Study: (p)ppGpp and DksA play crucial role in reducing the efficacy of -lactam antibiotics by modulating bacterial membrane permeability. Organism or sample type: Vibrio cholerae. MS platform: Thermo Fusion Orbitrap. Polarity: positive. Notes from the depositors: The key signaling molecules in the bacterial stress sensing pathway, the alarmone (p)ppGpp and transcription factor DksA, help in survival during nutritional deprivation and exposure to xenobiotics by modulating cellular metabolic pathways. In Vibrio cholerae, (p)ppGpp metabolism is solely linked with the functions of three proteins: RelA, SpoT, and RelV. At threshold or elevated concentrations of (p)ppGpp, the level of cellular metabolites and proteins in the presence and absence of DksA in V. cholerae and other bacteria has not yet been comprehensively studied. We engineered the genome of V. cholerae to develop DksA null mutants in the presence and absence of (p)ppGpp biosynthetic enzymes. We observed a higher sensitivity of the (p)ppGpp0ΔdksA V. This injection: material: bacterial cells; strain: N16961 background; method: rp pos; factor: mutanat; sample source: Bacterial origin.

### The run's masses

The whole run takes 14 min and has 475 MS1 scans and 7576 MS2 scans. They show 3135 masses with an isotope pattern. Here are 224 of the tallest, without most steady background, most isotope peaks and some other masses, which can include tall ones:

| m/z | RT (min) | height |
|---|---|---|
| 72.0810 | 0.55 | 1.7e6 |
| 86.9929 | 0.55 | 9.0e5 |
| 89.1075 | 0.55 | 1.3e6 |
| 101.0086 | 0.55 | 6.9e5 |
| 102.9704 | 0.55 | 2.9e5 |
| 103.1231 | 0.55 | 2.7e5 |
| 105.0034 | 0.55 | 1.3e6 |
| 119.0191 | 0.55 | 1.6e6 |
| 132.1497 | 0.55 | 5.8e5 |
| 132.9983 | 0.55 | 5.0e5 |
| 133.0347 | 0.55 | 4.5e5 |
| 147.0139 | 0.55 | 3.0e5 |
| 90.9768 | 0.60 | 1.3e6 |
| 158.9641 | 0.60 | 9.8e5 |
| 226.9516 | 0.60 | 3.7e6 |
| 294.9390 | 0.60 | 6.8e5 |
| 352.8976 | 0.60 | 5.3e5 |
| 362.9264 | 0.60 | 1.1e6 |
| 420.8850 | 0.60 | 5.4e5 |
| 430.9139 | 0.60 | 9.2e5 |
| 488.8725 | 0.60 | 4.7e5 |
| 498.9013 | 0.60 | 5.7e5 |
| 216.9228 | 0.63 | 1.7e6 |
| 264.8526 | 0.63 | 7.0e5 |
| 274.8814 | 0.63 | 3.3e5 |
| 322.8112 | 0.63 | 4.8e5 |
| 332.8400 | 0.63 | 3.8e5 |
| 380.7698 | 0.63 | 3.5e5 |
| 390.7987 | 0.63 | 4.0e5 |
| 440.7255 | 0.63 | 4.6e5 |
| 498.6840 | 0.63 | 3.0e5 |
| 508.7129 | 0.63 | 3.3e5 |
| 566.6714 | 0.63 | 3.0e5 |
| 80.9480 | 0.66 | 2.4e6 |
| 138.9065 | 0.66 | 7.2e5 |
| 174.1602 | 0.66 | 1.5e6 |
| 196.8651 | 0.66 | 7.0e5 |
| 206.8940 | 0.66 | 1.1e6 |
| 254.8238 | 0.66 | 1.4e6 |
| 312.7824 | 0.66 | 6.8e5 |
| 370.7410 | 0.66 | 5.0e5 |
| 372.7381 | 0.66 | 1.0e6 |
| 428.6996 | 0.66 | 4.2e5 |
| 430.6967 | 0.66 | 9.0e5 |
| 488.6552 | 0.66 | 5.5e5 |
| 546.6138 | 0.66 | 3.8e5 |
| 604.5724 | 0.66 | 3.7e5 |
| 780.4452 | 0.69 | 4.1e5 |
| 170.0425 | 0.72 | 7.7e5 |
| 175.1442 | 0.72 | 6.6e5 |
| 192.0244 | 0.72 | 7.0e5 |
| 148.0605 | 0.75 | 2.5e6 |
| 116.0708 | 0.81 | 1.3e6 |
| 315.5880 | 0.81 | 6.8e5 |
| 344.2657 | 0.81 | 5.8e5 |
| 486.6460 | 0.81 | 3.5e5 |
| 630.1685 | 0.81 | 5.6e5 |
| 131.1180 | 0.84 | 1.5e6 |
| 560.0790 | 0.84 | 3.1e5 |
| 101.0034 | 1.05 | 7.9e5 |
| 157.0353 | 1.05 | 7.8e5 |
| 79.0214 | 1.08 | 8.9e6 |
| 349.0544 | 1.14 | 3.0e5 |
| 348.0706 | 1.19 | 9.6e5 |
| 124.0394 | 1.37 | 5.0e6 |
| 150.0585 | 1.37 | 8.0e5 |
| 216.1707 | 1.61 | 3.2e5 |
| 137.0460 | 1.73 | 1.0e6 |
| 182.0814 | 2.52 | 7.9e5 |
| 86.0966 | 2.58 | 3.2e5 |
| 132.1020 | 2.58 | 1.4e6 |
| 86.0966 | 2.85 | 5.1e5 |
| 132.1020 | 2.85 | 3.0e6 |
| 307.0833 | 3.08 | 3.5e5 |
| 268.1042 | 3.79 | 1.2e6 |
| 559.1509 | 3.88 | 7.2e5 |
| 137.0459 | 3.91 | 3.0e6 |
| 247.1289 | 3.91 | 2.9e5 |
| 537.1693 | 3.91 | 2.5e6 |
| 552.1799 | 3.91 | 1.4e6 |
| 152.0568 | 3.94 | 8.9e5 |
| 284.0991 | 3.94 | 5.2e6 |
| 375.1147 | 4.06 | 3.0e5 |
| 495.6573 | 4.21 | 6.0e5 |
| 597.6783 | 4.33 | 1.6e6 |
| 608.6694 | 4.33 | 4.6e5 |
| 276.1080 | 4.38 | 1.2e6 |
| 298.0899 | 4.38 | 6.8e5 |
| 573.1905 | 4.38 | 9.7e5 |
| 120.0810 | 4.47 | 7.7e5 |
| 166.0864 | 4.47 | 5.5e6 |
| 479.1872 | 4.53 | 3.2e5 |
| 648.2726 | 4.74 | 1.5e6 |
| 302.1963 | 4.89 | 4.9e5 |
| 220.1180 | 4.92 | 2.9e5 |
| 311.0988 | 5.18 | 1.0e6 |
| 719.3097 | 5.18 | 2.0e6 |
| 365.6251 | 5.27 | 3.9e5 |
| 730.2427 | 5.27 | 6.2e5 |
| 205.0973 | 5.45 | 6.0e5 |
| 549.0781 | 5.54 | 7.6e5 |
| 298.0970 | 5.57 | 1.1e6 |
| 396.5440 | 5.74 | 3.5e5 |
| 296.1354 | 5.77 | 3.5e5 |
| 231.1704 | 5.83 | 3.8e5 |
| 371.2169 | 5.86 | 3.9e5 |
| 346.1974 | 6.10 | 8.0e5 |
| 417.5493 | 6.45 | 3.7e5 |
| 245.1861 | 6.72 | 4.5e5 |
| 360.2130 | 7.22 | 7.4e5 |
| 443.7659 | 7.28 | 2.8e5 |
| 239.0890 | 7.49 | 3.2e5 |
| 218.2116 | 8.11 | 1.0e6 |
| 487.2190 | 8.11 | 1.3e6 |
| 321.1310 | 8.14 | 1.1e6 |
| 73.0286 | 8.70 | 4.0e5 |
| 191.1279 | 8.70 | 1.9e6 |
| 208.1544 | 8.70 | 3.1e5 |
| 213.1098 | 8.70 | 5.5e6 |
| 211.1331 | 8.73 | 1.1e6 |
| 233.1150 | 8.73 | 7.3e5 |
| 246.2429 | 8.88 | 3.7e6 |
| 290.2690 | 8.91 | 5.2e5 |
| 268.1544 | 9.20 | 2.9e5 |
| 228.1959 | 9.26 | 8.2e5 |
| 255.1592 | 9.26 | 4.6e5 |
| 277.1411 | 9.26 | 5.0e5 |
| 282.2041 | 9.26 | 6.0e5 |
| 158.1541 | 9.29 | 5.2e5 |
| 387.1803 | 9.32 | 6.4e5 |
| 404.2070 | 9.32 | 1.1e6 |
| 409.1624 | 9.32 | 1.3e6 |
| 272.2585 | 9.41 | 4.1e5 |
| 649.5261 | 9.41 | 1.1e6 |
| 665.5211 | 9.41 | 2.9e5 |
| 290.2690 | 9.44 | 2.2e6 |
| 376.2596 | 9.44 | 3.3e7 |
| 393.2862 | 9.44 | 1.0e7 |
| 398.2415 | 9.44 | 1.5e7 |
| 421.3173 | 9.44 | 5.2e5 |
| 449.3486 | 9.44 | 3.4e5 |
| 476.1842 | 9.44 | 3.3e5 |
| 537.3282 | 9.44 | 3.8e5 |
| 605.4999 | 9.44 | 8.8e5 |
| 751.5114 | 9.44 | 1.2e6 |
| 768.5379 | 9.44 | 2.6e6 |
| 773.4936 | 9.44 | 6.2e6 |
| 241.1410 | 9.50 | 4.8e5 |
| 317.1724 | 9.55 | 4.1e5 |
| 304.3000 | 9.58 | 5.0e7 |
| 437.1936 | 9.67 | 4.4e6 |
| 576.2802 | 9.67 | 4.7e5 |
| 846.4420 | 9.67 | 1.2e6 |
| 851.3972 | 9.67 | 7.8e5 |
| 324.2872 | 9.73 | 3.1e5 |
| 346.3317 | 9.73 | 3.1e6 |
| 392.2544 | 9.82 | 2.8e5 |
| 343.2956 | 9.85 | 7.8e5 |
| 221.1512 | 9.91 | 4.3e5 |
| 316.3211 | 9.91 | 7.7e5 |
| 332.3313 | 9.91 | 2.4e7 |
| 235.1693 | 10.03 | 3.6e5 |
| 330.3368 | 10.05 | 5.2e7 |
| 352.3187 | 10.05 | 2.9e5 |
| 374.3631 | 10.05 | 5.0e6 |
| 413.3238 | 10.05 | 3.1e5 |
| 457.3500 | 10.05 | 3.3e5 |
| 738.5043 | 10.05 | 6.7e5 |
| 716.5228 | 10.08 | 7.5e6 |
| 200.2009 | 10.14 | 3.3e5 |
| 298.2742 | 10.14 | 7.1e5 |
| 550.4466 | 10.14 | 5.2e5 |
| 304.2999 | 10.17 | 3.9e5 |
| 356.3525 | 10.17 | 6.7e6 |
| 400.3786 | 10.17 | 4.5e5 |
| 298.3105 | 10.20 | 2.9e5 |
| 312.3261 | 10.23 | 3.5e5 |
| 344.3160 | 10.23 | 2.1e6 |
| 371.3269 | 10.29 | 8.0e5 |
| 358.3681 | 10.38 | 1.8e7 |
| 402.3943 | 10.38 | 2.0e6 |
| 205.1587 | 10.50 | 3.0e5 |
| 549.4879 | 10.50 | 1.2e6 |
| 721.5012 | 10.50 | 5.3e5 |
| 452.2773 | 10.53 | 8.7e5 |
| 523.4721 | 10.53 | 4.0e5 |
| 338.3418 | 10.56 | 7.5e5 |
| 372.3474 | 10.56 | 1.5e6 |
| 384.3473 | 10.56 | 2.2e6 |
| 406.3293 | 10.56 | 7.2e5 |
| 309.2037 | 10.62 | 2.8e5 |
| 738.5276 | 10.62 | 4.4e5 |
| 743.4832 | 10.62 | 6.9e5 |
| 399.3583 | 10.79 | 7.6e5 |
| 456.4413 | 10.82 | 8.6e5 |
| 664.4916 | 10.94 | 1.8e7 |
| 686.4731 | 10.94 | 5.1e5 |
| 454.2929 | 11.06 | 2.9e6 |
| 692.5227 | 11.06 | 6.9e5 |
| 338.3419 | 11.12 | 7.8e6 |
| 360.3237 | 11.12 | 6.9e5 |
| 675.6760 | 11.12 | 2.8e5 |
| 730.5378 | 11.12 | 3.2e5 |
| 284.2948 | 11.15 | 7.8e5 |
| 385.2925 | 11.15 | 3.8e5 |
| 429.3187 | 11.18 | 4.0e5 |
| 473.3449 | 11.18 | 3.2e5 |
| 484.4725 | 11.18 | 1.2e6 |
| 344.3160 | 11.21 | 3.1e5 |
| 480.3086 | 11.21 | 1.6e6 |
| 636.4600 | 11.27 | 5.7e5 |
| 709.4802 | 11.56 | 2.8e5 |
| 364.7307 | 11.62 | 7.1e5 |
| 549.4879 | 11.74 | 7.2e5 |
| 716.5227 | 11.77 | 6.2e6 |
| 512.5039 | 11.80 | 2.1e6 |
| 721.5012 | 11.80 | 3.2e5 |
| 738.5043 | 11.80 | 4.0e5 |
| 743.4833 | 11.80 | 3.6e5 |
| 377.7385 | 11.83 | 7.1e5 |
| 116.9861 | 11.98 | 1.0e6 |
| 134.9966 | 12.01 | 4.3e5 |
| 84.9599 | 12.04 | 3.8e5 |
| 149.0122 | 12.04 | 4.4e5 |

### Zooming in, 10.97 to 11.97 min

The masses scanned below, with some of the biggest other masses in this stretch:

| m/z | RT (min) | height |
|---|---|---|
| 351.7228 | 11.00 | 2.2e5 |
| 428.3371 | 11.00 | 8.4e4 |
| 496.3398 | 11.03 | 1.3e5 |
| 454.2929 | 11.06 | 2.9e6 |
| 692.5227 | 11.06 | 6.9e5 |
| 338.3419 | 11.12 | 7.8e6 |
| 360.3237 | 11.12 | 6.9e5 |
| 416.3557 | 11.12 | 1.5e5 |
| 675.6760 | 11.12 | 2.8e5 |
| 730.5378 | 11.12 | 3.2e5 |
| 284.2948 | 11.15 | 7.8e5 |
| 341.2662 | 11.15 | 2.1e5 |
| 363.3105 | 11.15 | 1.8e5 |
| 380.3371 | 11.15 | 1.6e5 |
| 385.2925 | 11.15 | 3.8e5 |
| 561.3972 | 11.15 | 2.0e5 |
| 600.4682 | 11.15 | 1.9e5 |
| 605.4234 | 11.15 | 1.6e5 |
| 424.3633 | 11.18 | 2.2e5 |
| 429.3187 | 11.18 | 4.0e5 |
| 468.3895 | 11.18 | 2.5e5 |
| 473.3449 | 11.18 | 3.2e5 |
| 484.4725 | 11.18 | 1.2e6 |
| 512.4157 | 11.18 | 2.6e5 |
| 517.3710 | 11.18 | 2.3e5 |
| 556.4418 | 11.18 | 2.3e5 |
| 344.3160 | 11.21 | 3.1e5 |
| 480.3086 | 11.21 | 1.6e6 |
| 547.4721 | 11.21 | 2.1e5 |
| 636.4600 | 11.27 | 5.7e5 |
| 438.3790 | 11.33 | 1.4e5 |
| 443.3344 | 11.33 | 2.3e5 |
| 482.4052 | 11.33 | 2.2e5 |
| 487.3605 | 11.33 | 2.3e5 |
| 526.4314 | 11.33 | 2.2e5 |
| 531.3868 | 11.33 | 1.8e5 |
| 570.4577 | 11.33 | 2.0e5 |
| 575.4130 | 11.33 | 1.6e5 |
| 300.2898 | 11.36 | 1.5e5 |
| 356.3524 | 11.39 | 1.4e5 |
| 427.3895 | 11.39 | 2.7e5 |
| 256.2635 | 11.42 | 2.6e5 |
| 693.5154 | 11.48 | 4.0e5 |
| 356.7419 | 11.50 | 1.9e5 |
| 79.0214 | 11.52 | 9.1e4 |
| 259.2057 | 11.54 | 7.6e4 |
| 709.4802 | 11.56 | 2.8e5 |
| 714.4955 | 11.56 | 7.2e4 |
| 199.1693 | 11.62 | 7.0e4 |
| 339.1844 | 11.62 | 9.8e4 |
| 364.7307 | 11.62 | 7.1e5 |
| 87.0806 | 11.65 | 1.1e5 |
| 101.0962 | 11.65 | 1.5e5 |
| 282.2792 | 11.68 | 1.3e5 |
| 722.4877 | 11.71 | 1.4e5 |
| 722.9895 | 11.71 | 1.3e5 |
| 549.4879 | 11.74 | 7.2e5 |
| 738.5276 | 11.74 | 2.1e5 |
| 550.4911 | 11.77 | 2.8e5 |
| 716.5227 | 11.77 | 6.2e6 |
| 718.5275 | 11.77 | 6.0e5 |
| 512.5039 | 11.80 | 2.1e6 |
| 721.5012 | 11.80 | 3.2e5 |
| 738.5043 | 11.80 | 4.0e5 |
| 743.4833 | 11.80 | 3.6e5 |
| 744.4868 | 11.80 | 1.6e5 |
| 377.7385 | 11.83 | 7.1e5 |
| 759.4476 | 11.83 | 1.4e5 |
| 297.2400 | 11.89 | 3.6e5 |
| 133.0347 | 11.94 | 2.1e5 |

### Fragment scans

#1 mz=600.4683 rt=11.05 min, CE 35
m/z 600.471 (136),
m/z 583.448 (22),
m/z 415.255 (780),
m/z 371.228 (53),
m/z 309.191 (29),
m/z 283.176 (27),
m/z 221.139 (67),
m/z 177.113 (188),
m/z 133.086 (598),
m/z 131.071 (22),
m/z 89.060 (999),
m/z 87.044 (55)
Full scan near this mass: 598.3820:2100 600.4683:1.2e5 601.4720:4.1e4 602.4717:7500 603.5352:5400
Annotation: Likely Polidocanol, CCCCCCCCCCCCOCCOCCOCCOCCOCCOCCOCCOCCOCCO or a close isomer (C30H62O10, [M+NH4]+). Estimated probability 0.72. Class: Organooxygen compounds.
Peaks:
- 87.044 C4H7O2+
- 89.060 C4H9O2+
- 133.086 C6H13O3+
- 177.113 C8H17O4+
- 221.139 C10H21O5+
- 371.228 C16H35O9+
- 415.255 C18H39O10+
- 600.471 C30H66NO10+ precursor

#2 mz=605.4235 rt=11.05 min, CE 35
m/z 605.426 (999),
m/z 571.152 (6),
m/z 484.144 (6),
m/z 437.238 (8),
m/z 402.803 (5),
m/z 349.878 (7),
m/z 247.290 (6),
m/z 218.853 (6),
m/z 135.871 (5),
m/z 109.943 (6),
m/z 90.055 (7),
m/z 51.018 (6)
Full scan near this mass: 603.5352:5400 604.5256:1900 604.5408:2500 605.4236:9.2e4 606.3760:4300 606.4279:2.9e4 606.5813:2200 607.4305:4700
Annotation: Appears at about the same time as scan 1, and the two masses fit one molecule, C30H62O10, as [M+NH4]+ there and [M+Na]+ here. Tentatively Polidocanol, CCCCCCCCCCCCOCCOCCOCCOCCOCCOCCOCCOCCOCCO or a related isomer (C30H62O10, [M+Na]+).

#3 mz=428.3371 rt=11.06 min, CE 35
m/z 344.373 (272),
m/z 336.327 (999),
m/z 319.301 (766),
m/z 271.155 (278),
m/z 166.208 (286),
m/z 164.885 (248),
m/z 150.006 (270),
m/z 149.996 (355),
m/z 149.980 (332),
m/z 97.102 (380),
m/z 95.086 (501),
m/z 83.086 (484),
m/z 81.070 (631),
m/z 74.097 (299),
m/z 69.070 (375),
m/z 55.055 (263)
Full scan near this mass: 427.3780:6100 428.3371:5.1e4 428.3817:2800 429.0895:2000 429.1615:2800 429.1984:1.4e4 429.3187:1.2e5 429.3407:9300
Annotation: Ion formula probably C24H46NO5+. Estimated probability 0.75.
Peaks:
- 55.055 C4H7+
- 69.070 C5H9+
- 74.097 C4H12N+
- 81.070 C6H9+
- 83.086 C6H11+
- 95.086 C7H11+
- 97.102 C7H13+
- 271.155 C14H23O5+
- 319.301 C22H39O+
- 336.327 C22H42NO+ loss of C2H4O4

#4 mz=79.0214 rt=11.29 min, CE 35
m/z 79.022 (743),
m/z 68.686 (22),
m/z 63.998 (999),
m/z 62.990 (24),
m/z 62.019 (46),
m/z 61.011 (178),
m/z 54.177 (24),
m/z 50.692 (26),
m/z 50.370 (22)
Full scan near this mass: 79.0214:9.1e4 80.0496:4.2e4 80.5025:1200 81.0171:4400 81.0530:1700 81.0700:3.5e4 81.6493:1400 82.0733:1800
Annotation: C2H6OS, seen as [M+H]+; assigned to Dimethyl sulfoxide, C[S+](C)[O-]. Estimated probability 0.90.
Peaks:
- 61.011 C2H5S+ loss of H2O
- 79.022 C2H7OS+ precursor
Chance of each structure for C2H6OS [M+H]+:
- Dimethyl sulfoxide, C[S+](C)[O-] 0.90
- none of these 0.10

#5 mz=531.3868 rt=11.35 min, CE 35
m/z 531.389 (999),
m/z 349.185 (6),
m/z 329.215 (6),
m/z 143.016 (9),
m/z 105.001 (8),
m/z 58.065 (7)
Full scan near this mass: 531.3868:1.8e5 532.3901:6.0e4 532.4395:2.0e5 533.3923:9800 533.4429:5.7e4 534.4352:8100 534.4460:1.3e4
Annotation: Composition C27H56NaO8+; not identified further. This ion alone may not settle the call.

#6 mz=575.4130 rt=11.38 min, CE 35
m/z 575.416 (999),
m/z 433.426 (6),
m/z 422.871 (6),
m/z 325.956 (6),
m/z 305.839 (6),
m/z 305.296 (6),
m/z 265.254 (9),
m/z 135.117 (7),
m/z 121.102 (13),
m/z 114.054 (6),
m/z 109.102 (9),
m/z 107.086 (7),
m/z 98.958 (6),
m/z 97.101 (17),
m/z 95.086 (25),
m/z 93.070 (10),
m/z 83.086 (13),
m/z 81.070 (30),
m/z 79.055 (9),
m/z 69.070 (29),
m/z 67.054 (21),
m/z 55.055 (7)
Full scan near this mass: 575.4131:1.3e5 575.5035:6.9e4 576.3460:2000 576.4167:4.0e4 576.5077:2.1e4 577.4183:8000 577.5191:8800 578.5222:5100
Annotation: Likely formula C29H60O9 ([M+Na]+, ion C29H60NaO9+). Estimated probability 0.90. Class: Organooxygen compounds. This ion alone may not settle the call.
Peaks:
- 55.055 C4H7+
- 67.054 C5H7+
- 69.070 C5H9+
- 79.055 C6H7+
- 81.070 C6H9+
- 83.086 C6H11+
- 93.070 C7H9+
- 95.086 C7H11+
- 97.101 C7H13+
- 107.086 C8H11+
- 109.102 C8H13+
- 121.102 C9H13+
- 135.117 C10H15+
- 265.254 C18H33O+
- 575.416 C29H60NaO9+ precursor

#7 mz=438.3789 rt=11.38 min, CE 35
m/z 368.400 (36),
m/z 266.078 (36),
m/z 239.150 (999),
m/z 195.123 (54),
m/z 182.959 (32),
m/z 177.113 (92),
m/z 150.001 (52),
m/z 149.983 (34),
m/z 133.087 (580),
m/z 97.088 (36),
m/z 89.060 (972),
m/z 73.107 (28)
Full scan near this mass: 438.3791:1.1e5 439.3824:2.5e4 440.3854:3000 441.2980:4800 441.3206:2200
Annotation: Likely formula C23H48O6 ([M+NH4]+, ion C23H52NO6+). Estimated probability 0.89. Class: Organooxygen compounds.
Peaks:
- 195.123 C8H19O5+
- 239.150 C10H23O6+
Chance of each structure for C23H48O6 [M+NH4]+:
- 2-[2-[2-[2-(2-tridecoxyethoxy)ethoxy]ethoxy]ethoxy]ethanol, CCCCCCCCCCCCCOCCOCCOCCOCCOCCO 0.13
- CCCCCCCCCCCC(C)OCCOCCOCCOCCOCCO (in silico) 0.08
- CCCCCCCC(CCCCC)OCCOCCOCCOCCOCCO 0.03
- none of these 0.76

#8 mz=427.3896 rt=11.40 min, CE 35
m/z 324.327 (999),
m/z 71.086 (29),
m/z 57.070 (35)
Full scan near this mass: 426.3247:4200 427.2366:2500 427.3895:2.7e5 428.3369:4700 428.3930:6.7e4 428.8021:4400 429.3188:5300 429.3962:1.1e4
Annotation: Tentatively carboxymethyl-dimethyl-[3-(octadecanoylamino)propyl]azanium, CCCCCCCCCCCCCCCCCC(=O)NCCC[N+](C)(C)CC(=O)[O-] or a related isomer (C25H50N2O3, [M+H]+). Estimated probability 0.54.
Peaks:
- 324.327 C21H42NO+

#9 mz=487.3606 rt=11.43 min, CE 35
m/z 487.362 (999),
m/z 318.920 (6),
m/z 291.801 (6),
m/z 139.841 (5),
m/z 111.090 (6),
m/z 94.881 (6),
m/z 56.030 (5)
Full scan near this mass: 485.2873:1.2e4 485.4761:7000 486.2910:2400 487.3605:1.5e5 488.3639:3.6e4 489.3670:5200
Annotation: Composition C25H52NaO7+; not identified further. This ion alone may not settle the call.

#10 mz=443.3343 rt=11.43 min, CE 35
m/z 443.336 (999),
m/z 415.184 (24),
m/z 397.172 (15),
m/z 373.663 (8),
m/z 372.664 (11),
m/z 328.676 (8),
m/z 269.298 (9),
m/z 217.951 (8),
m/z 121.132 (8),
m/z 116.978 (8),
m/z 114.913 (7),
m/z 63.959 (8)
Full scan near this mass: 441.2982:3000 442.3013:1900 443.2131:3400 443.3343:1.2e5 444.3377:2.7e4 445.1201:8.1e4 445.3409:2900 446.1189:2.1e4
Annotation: Elutes with scan 7, and the two masses fit one molecule, C23H48O6, as [M+NH4]+ there and [M+Na]+ here. The ion is then C23H48NaO6+.

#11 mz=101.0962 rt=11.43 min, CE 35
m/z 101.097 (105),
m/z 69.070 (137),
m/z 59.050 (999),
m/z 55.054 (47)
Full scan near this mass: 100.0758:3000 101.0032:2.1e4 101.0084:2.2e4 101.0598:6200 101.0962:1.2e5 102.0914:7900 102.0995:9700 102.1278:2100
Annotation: Likely formula C6H12O ([M+H]+, ion C6H13O+). Estimated probability 0.86. Class: Organooxygen compounds.
Peaks:
- 55.054 C4H7+ loss of C2H6O
- 59.050 C3H7O+ loss of C3H6
- 69.070 C5H9+ loss of CH4O
- 101.097 C6H13O+ precursor

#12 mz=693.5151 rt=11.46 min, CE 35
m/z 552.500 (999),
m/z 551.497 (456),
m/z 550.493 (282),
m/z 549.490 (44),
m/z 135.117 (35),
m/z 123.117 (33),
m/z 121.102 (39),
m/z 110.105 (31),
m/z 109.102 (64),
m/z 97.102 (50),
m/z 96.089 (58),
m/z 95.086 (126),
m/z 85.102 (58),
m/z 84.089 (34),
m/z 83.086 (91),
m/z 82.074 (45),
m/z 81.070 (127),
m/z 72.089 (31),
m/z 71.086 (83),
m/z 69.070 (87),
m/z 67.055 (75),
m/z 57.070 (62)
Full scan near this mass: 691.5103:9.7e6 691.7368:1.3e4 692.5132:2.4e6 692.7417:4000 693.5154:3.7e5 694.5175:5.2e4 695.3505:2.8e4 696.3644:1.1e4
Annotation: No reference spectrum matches. No confident formula. By mass alone: 109.102 C8H13+, 97.102 C7H13+, 95.086 C7H11+, 85.102 C6H13+, 83.086 C6H11+, 81.070 C6H9+, 71.086 C5H11+, 69.070 C5H9+, 67.055 C5H7+, 57.070 C4H9+.

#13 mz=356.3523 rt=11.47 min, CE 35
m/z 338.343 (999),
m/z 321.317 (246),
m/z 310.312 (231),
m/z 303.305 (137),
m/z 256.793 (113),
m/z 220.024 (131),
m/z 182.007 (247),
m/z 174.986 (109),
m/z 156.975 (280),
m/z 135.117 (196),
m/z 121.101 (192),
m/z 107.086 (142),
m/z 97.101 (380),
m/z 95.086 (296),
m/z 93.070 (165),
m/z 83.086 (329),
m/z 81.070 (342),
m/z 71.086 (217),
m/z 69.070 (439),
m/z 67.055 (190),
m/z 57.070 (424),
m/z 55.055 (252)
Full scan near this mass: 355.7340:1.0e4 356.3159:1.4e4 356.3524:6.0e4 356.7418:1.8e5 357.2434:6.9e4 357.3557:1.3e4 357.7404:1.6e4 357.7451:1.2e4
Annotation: Likely formula C22H45NO2 ([M+H]+, ion C22H46NO2+). Estimated probability 0.82. The spectrum may be mixed.
Peaks:
- 55.055 C4H7+
- 57.070 C4H9+
- 67.055 C5H7+
- 69.070 C5H9+
- 71.086 C5H11+
- 81.070 C6H9+
- 83.086 C6H11+
- 93.070 C7H9+
- 95.086 C7H11+
- 97.101 C7H13+
- 107.086 C8H11+
- 121.101 C9H13+
- 135.117 C10H15+
- 303.305 C22H39+ loss of 2 H2O + NH3
- 310.312 C20H40NO+ loss of C2H6O
- 321.317 C22H41O+ loss of H2O + NH3
- 338.343 C22H44NO+ loss of H2O
Chance of each structure for C22H45NO2 [M+H]+:
- NC(=O)CCCCCCCCCCCCCCCCCCCCCO (in silico) 0.06
- 13-aminodocosanoic acid, CCCCCCCCCC(N)CCCCCCCCCCCC(=O)O 0.06
- none of these 0.88

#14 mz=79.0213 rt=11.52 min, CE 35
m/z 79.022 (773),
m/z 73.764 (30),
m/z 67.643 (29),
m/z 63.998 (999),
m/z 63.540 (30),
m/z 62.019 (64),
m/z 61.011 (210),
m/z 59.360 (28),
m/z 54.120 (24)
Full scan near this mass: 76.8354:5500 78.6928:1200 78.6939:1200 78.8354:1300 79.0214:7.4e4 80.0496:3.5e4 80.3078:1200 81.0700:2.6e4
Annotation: C2H6OS, seen as [M+H]+; assigned to Dimethyl sulfoxide, C[S+](C)[O-]. Estimated probability 0.90.
Peaks:
- 61.011 C2H5S+ loss of H2O
- 79.022 C2H7OS+ precursor
Chance of each structure for C2H6OS [M+H]+:
- Dimethyl sulfoxide, C[S+](C)[O-] 0.90
- none of these 0.10

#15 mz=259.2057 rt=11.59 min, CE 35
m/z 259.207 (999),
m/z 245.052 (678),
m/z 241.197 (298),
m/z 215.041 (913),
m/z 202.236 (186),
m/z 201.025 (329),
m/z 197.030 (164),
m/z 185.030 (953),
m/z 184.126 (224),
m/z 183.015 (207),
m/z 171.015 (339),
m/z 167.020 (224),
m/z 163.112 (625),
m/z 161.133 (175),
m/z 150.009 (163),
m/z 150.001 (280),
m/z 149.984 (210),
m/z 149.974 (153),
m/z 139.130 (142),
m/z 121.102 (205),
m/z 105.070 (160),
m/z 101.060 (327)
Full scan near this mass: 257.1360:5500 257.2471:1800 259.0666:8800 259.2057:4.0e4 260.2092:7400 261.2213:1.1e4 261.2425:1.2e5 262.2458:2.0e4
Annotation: Ion formula probably C18H27O+. This scan alone may not settle the call. Much of the strong signal is not assigned to this ion.

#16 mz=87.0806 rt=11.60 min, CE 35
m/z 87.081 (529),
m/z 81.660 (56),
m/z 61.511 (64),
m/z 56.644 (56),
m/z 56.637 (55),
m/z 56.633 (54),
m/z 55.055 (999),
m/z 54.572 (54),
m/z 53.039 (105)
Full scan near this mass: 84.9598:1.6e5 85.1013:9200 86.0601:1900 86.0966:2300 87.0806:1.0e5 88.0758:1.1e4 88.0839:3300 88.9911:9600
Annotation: Likely formula C5H10O ([M+H]+, ion C5H11O+). Estimated probability 0.93. Class: Organooxygen compounds. This scan alone may not settle the call.
Peaks:
- 53.039 C4H5+
- 55.055 C4H7+ loss of CH4O
- 87.081 C5H11O+ precursor
Chance of each structure for C5H10O [M+H]+:
- Pentanal, CCCCC=O 0.06
- 2-Pentanone, CCCC(C)=O 0.05
- Isovaleraldehyde, CC(C)CC=O 0.04
- none of these 0.85

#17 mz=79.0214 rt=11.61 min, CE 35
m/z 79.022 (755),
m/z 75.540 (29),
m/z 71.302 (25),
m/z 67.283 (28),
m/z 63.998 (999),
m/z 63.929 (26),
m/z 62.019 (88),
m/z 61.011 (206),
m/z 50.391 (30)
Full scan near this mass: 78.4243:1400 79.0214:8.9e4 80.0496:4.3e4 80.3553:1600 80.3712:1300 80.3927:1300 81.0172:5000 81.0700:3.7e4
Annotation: C2H6OS, seen as [M+H]+; assigned to Dimethyl sulfoxide, C[S+](C)[O-]. Estimated probability 0.90.
Peaks:
- 61.011 C2H5S+ loss of H2O
- 79.022 C2H7OS+ precursor
Chance of each structure for C2H6OS [M+H]+:
- Dimethyl sulfoxide, C[S+](C)[O-] 0.90
- none of these 0.10

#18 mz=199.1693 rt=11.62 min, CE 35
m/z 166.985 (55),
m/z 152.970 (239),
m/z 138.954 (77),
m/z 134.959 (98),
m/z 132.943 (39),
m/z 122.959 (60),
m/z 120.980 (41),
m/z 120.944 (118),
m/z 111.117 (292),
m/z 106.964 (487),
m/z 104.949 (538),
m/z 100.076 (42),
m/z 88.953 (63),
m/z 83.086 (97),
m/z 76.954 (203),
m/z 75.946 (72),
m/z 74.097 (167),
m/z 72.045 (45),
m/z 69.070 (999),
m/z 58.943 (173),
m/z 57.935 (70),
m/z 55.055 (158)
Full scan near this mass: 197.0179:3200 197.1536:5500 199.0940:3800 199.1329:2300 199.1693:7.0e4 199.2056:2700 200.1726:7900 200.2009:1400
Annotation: Composition C12H23O2+; not identified further. Much of the strong signal is not assigned to this ion.

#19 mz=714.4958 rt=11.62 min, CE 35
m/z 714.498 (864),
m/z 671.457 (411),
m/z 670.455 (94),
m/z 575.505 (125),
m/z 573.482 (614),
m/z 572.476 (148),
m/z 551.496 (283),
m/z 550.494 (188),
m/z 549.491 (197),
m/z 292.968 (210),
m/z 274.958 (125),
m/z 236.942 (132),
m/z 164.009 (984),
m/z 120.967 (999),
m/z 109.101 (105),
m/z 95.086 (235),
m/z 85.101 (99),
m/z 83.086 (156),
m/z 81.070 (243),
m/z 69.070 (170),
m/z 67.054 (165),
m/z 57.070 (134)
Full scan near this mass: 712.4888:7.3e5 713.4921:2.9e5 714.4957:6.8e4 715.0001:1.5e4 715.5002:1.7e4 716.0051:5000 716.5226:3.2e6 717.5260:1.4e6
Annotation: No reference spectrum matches. No confident formula. By mass alone: 109.101 C8H13+, 95.086 C7H11+, 85.101 C6H13+, 83.086 C6H11+, 81.070 C6H9+, 69.070 C5H9+, 67.054 C5H7+, 57.070 C4H9+.

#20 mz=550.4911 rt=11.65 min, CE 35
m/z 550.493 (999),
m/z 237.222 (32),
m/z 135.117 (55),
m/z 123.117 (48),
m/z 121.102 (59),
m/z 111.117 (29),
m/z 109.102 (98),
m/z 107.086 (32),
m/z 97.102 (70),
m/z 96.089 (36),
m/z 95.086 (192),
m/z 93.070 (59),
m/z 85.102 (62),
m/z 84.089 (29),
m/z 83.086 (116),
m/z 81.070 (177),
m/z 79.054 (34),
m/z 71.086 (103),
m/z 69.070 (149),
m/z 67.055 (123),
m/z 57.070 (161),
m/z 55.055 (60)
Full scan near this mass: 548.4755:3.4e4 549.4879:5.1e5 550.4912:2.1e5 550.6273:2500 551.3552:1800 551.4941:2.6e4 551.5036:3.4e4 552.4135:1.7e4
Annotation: Ion formula probably C35H65O4+.

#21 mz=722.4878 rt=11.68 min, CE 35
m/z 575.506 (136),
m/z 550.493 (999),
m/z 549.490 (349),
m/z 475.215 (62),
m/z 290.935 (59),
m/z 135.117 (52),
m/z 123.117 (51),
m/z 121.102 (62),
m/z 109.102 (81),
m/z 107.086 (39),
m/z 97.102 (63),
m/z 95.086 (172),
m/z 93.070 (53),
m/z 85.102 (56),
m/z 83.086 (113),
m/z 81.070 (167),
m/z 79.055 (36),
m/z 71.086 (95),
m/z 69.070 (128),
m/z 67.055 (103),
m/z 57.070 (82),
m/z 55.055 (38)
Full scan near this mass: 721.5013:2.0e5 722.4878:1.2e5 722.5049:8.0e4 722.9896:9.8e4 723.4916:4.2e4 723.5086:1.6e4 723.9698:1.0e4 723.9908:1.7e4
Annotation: Likely multiply charged ion. This ion alone may not settle the call. Estimated probability 0.90. The spectrum may be mixed.

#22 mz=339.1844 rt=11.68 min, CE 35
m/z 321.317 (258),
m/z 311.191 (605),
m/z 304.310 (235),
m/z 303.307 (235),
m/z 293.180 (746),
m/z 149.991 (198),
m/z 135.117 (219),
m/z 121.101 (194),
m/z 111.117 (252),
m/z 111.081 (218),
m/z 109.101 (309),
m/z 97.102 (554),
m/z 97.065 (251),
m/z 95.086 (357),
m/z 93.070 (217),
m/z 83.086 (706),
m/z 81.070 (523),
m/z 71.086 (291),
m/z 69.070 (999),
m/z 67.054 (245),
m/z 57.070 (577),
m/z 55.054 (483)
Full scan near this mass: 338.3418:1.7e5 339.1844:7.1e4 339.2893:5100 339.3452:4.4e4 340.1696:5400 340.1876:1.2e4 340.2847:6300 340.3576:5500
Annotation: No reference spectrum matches. No confident formula. Losses from the precursor: CO to 311.191, CH2O2 to 293.180. By mass alone: 135.117 C10H15+, 121.101 C9H13+, 111.117 C8H15+, 111.081 C7H11O+, 109.101 C8H13+, 97.102 C7H13+, 97.065 C6H9O+, 95.086 C7H11+, 93.070 C7H9+, 83.086 C6H11+, 81.070 C6H9+, 71.086 C5H11+, 69.070 C5H9+, 67.054 C5H7+, 57.070 C4H9+, 55.054 C4H7+.

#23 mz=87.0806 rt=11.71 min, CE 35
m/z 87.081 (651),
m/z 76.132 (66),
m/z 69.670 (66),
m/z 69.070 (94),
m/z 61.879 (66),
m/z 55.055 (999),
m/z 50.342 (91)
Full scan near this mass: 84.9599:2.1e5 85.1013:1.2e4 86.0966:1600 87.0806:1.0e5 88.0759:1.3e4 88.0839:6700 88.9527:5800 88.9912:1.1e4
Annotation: Likely formula C5H10O ([M+H]+, ion C5H11O+). Estimated probability 1.00. Class: Organooxygen compounds.
Peaks:
- 55.055 C4H7+ loss of CH4O
- 69.070 C5H9+ loss of H2O
- 87.081 C5H11O+ precursor
Chance of each structure for C5H10O [M+H]+:
- Pentanal, CCCCC=O 0.06
- 2-Pentanone, CCCC(C)=O 0.05
- Isovaleraldehyde, CC(C)CC=O 0.05
- none of these 0.84

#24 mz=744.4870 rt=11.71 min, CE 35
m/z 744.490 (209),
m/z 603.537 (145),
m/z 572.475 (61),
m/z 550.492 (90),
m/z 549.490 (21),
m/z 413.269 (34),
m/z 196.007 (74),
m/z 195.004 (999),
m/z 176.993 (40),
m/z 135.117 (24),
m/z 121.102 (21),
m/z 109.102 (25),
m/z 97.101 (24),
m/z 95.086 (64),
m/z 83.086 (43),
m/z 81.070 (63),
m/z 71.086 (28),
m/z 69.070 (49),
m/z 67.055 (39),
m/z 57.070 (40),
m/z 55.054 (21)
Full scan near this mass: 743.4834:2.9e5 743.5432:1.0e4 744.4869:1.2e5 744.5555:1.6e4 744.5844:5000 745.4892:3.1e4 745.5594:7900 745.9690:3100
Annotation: Ion formula probably C38H73NaO10P+.

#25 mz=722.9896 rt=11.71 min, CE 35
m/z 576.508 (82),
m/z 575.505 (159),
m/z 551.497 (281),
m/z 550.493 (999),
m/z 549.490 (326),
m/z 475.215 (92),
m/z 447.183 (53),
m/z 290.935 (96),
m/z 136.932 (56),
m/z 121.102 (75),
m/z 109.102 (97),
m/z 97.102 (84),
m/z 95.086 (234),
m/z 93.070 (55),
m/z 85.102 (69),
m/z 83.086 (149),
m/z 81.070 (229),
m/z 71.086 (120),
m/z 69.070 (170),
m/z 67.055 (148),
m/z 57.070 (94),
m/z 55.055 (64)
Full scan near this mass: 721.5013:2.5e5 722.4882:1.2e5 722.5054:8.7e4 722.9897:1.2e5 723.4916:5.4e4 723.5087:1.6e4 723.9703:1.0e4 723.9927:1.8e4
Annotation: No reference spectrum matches. No confident formula. By mass alone: 121.102 C9H13+, 109.102 C8H13+, 97.102 C7H13+, 95.086 C7H11+, 93.070 C7H9+, 85.102 C6H13+, 83.086 C6H11+, 81.070 C6H9+, 71.086 C5H11+, 69.070 C5H9+, 67.055 C5H7+, 57.070 C4H9+, 55.055 C4H7+. The spectrum may be mixed.

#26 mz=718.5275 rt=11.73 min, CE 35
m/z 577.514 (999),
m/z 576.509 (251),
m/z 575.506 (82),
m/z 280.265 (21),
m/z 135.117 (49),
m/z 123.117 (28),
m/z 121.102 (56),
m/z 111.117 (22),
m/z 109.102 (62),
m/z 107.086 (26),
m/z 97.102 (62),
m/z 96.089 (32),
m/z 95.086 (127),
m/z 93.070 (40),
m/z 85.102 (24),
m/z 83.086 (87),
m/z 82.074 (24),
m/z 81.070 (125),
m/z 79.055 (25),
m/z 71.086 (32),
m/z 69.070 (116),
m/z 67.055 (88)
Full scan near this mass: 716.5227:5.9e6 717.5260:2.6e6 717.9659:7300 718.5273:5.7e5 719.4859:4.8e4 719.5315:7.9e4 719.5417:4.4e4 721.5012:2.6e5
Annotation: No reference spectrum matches. No confident formula. By mass alone: 121.102 C9H13+, 109.102 C8H13+, 97.102 C7H13+, 95.086 C7H11+, 83.086 C6H11+, 81.070 C6H9+, 69.070 C5H9+, 67.055 C5H7+.

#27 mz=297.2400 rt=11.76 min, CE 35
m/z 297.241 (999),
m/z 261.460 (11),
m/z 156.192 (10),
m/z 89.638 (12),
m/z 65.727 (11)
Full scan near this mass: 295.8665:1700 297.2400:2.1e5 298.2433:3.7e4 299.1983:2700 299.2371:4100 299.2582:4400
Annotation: Composition C16H34NaO3+; not identified further. This ion alone may not settle the call.

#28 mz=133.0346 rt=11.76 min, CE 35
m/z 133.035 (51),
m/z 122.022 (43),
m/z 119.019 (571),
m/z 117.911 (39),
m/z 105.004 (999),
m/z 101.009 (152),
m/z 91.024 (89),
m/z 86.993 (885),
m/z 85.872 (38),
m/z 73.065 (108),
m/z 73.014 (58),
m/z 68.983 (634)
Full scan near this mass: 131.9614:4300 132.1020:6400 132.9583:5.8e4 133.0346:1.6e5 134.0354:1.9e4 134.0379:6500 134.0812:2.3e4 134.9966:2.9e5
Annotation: Probably not a sample metabolite as such: magnesium adduct ion, MgC3H9O4+. Estimated probability 0.97.

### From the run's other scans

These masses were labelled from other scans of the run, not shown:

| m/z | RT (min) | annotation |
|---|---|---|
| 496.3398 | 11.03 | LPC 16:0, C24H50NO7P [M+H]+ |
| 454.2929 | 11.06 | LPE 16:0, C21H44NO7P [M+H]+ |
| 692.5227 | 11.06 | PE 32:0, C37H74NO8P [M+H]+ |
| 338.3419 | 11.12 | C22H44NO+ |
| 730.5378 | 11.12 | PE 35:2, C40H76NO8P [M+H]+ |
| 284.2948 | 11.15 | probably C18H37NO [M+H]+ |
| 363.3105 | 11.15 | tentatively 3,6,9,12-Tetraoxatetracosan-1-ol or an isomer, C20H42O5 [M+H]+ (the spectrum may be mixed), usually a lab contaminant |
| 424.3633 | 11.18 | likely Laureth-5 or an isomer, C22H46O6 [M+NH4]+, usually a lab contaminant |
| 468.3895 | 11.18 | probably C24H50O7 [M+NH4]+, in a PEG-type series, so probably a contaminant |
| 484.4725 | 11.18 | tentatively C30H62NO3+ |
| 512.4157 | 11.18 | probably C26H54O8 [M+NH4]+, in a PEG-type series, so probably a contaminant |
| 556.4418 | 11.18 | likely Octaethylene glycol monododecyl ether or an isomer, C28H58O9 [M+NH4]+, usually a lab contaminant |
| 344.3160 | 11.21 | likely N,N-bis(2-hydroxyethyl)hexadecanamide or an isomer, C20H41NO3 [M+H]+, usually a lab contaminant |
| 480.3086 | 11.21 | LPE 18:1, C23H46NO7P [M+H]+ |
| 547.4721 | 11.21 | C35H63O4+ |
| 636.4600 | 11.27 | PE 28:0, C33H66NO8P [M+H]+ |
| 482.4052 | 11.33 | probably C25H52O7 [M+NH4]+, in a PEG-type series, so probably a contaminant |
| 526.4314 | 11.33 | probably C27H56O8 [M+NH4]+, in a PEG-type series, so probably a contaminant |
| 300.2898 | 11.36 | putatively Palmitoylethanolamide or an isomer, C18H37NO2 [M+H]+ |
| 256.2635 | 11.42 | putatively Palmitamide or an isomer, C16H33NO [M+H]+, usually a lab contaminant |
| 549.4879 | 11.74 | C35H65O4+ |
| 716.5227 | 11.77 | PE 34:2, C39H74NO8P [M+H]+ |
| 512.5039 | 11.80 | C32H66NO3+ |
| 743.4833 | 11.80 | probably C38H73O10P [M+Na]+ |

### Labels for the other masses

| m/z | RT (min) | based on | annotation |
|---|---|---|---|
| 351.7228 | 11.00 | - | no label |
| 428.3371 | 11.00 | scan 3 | tentatively C24H46NO5+ |
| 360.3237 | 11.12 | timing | probably [M+Na]+ of the molecule that gives 338.3419 (C22H43NO) |
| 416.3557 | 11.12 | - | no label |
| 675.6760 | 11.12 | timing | probably [2M+H]+ of the molecule that gives 338.3419 (C22H43NO) |
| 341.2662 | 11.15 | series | probably an ethoxylated polymer, in a series with steps of C2H4O |
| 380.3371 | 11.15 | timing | probably [M+NH4]+ of the molecule that gives 363.3105 (tentatively 3,6,9,12-Tetraoxatetracosan-1-ol or an isomer), usually a lab contaminant |
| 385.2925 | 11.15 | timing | probably [M+Na]+ of the molecule that gives 363.3105 (tentatively 3,6,9,12-Tetraoxatetracosan-1-ol or an isomer), usually a lab contaminant |
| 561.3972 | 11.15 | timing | probably [M+Na]+ of the molecule that gives 556.4418 (likely Octaethylene glycol monododecyl ether or an isomer), usually a lab contaminant |
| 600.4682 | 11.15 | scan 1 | likely Polidocanol or an isomer, C30H62O10 [M+NH4]+, usually a lab contaminant |
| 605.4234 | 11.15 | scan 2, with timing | probably [M+Na]+ of the molecule that gives 600.4682 (likely Polidocanol or an isomer), usually a lab contaminant |
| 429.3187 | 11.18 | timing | probably [M+Na]+ of the molecule that gives 424.3633 (likely Laureth-5 or an isomer), usually a lab contaminant |
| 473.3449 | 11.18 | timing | probably [M+Na]+ of the molecule that gives 468.3895 (C24H50O7), in a PEG-type series, so probably a contaminant |
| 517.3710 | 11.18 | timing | probably [M+Na]+ of the molecule that gives 512.4157 (C26H54O8), in a PEG-type series, so probably a contaminant |
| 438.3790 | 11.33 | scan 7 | probably C23H48O6 [M+NH4]+, in a PEG-type series, so probably a contaminant |
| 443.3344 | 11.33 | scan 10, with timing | probably [M+Na]+ of the molecule that gives 438.3790 (C23H48O6), in a PEG-type series, so probably a contaminant |
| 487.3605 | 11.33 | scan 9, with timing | probably [M+Na]+ of the molecule that gives 482.4052 (C25H52O7), in a PEG-type series, so probably a contaminant |
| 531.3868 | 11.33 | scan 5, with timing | probably [M+Na]+ of the molecule that gives 526.4314 (C27H56O8), in a PEG-type series, so probably a contaminant |
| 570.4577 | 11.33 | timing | probably [M+NH4]+ of the molecule that gives 575.4130 (C29H60O9), in a PEG-type series, so probably a contaminant |
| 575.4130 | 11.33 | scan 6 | probably C29H60O9 [M+Na]+, in a PEG-type series, so probably a contaminant |
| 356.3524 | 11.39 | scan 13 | probably C22H45NO2 [M+H]+ (the spectrum may be mixed) |
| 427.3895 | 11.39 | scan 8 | tentatively carboxymethyl-dimethyl-[3-(octadecanoylamino)propyl]azanium or an isomer, C25H50N2O3 [M+H]+, usually a lab contaminant |
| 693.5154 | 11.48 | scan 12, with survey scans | probably an isotope peak of 690.5073 |
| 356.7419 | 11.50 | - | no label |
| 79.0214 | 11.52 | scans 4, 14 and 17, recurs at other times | Dimethyl sulfoxide, C2H6OS [M+H]+, usually a lab contaminant (perhaps background, or a peak's tail) |
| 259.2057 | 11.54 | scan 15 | tentatively C18H27O+ (the spectrum may be mixed) |
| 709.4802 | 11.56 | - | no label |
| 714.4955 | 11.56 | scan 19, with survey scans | probably an isotope peak of 712.4887 |
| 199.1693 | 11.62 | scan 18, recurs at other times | probably C12H23O2+ (the spectrum may be mixed) (perhaps background, or a peak's tail) |
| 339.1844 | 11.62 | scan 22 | no label |
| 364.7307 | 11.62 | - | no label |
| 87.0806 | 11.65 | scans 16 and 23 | probably C5H10O [M+H]+ |
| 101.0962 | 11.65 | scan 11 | probably C6H12O [M+H]+ |
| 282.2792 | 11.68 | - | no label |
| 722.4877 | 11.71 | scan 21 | probably a multiply charged ion |
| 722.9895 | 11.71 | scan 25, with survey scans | probably an isotope peak of 722.4877 |
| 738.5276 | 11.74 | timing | probably [M+NH4]+ of the molecule that gives 743.4833 (C38H73O10P) |
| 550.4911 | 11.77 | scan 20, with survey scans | probably an isotope peak of 549.4879 |
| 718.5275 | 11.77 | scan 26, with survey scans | probably an isotope peak of 716.5227 |
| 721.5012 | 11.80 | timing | probably [M+H]+ of the molecule that gives 743.4833 (C38H73O10P) |
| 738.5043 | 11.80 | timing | probably [M+Na]+ of the molecule that gives 716.5227 (PE 34:2) |
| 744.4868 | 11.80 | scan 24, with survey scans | probably an isotope peak of 743.4833 |
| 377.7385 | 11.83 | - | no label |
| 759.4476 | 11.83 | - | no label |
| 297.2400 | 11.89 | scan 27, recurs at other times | probably C16H34NaO3+ (perhaps background, or a peak's tail) |
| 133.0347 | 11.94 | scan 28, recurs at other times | probably a magnesium adduct ion (perhaps background, or a peak's tail) |

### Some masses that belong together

- At 11.12 min, 3 masses probably come from one molecule, C22H43NO: 338.3419 [M+H]+, 360.3237 [M+Na]+ and 675.6760 [2M+H]+.
- At 11.15 min, 2 masses probably come from one molecule, likely Polidocanol or an isomer (C30H62O10), usually a lab contaminant: 600.4682 [M+NH4]+ and 605.4234 [M+Na]+.
- At 11.15 min, 3 masses probably come from one molecule, tentatively 3,6,9,12-Tetraoxatetracosan-1-ol or an isomer (C20H42O5), usually a lab contaminant: 363.3105 [M+H]+, 385.2925 [M+Na]+ and 380.3371 [M+NH4]+.
- At 11.18 min, 2 masses probably come from one molecule, likely Octaethylene glycol monododecyl ether or an isomer (C28H58O9), usually a lab contaminant: 556.4418 [M+NH4]+ and 561.3972 [M+Na]+.
- At 11.18 min, 2 masses probably come from one molecule, likely Laureth-5 or an isomer (C22H46O6), usually a lab contaminant: 424.3633 [M+NH4]+ and 429.3187 [M+Na]+.
- At 11.18 min, 2 masses probably come from one molecule, C26H54O8, in a PEG-type series, so probably a contaminant: 512.4157 [M+NH4]+ and 517.3710 [M+Na]+.
- At 11.18 min, 2 masses probably come from one molecule, C24H50O7, in a PEG-type series, so probably a contaminant: 468.3895 [M+NH4]+ and 473.3449 [M+Na]+.
- At 11.33 min, 2 masses probably come from one molecule, C29H60O9, in a PEG-type series, so probably a contaminant: 575.4130 [M+Na]+ and 570.4577 [M+NH4]+.
- At 11.33 min, 2 masses probably come from one molecule, C23H48O6, in a PEG-type series, so probably a contaminant: 438.3790 [M+NH4]+ and 443.3344 [M+Na]+.
- At 11.33 min, 2 masses probably come from one molecule, C25H52O7, in a PEG-type series, so probably a contaminant: 482.4052 [M+NH4]+ and 487.3605 [M+Na]+.
- At 11.33 min, 2 masses probably come from one molecule, C27H56O8, in a PEG-type series, so probably a contaminant: 526.4314 [M+NH4]+ and 531.3868 [M+Na]+.
- At 11.77 min, 2 masses probably come from one molecule, PE 34:2 (C39H74NO8P): 716.5227 [M+H]+ and 738.5043 [M+Na]+.
- At 11.80 min, 3 masses probably come from one molecule, C38H73O10P: 743.4833 [M+Na]+, 721.5012 [M+H]+ and 738.5276 [M+NH4]+.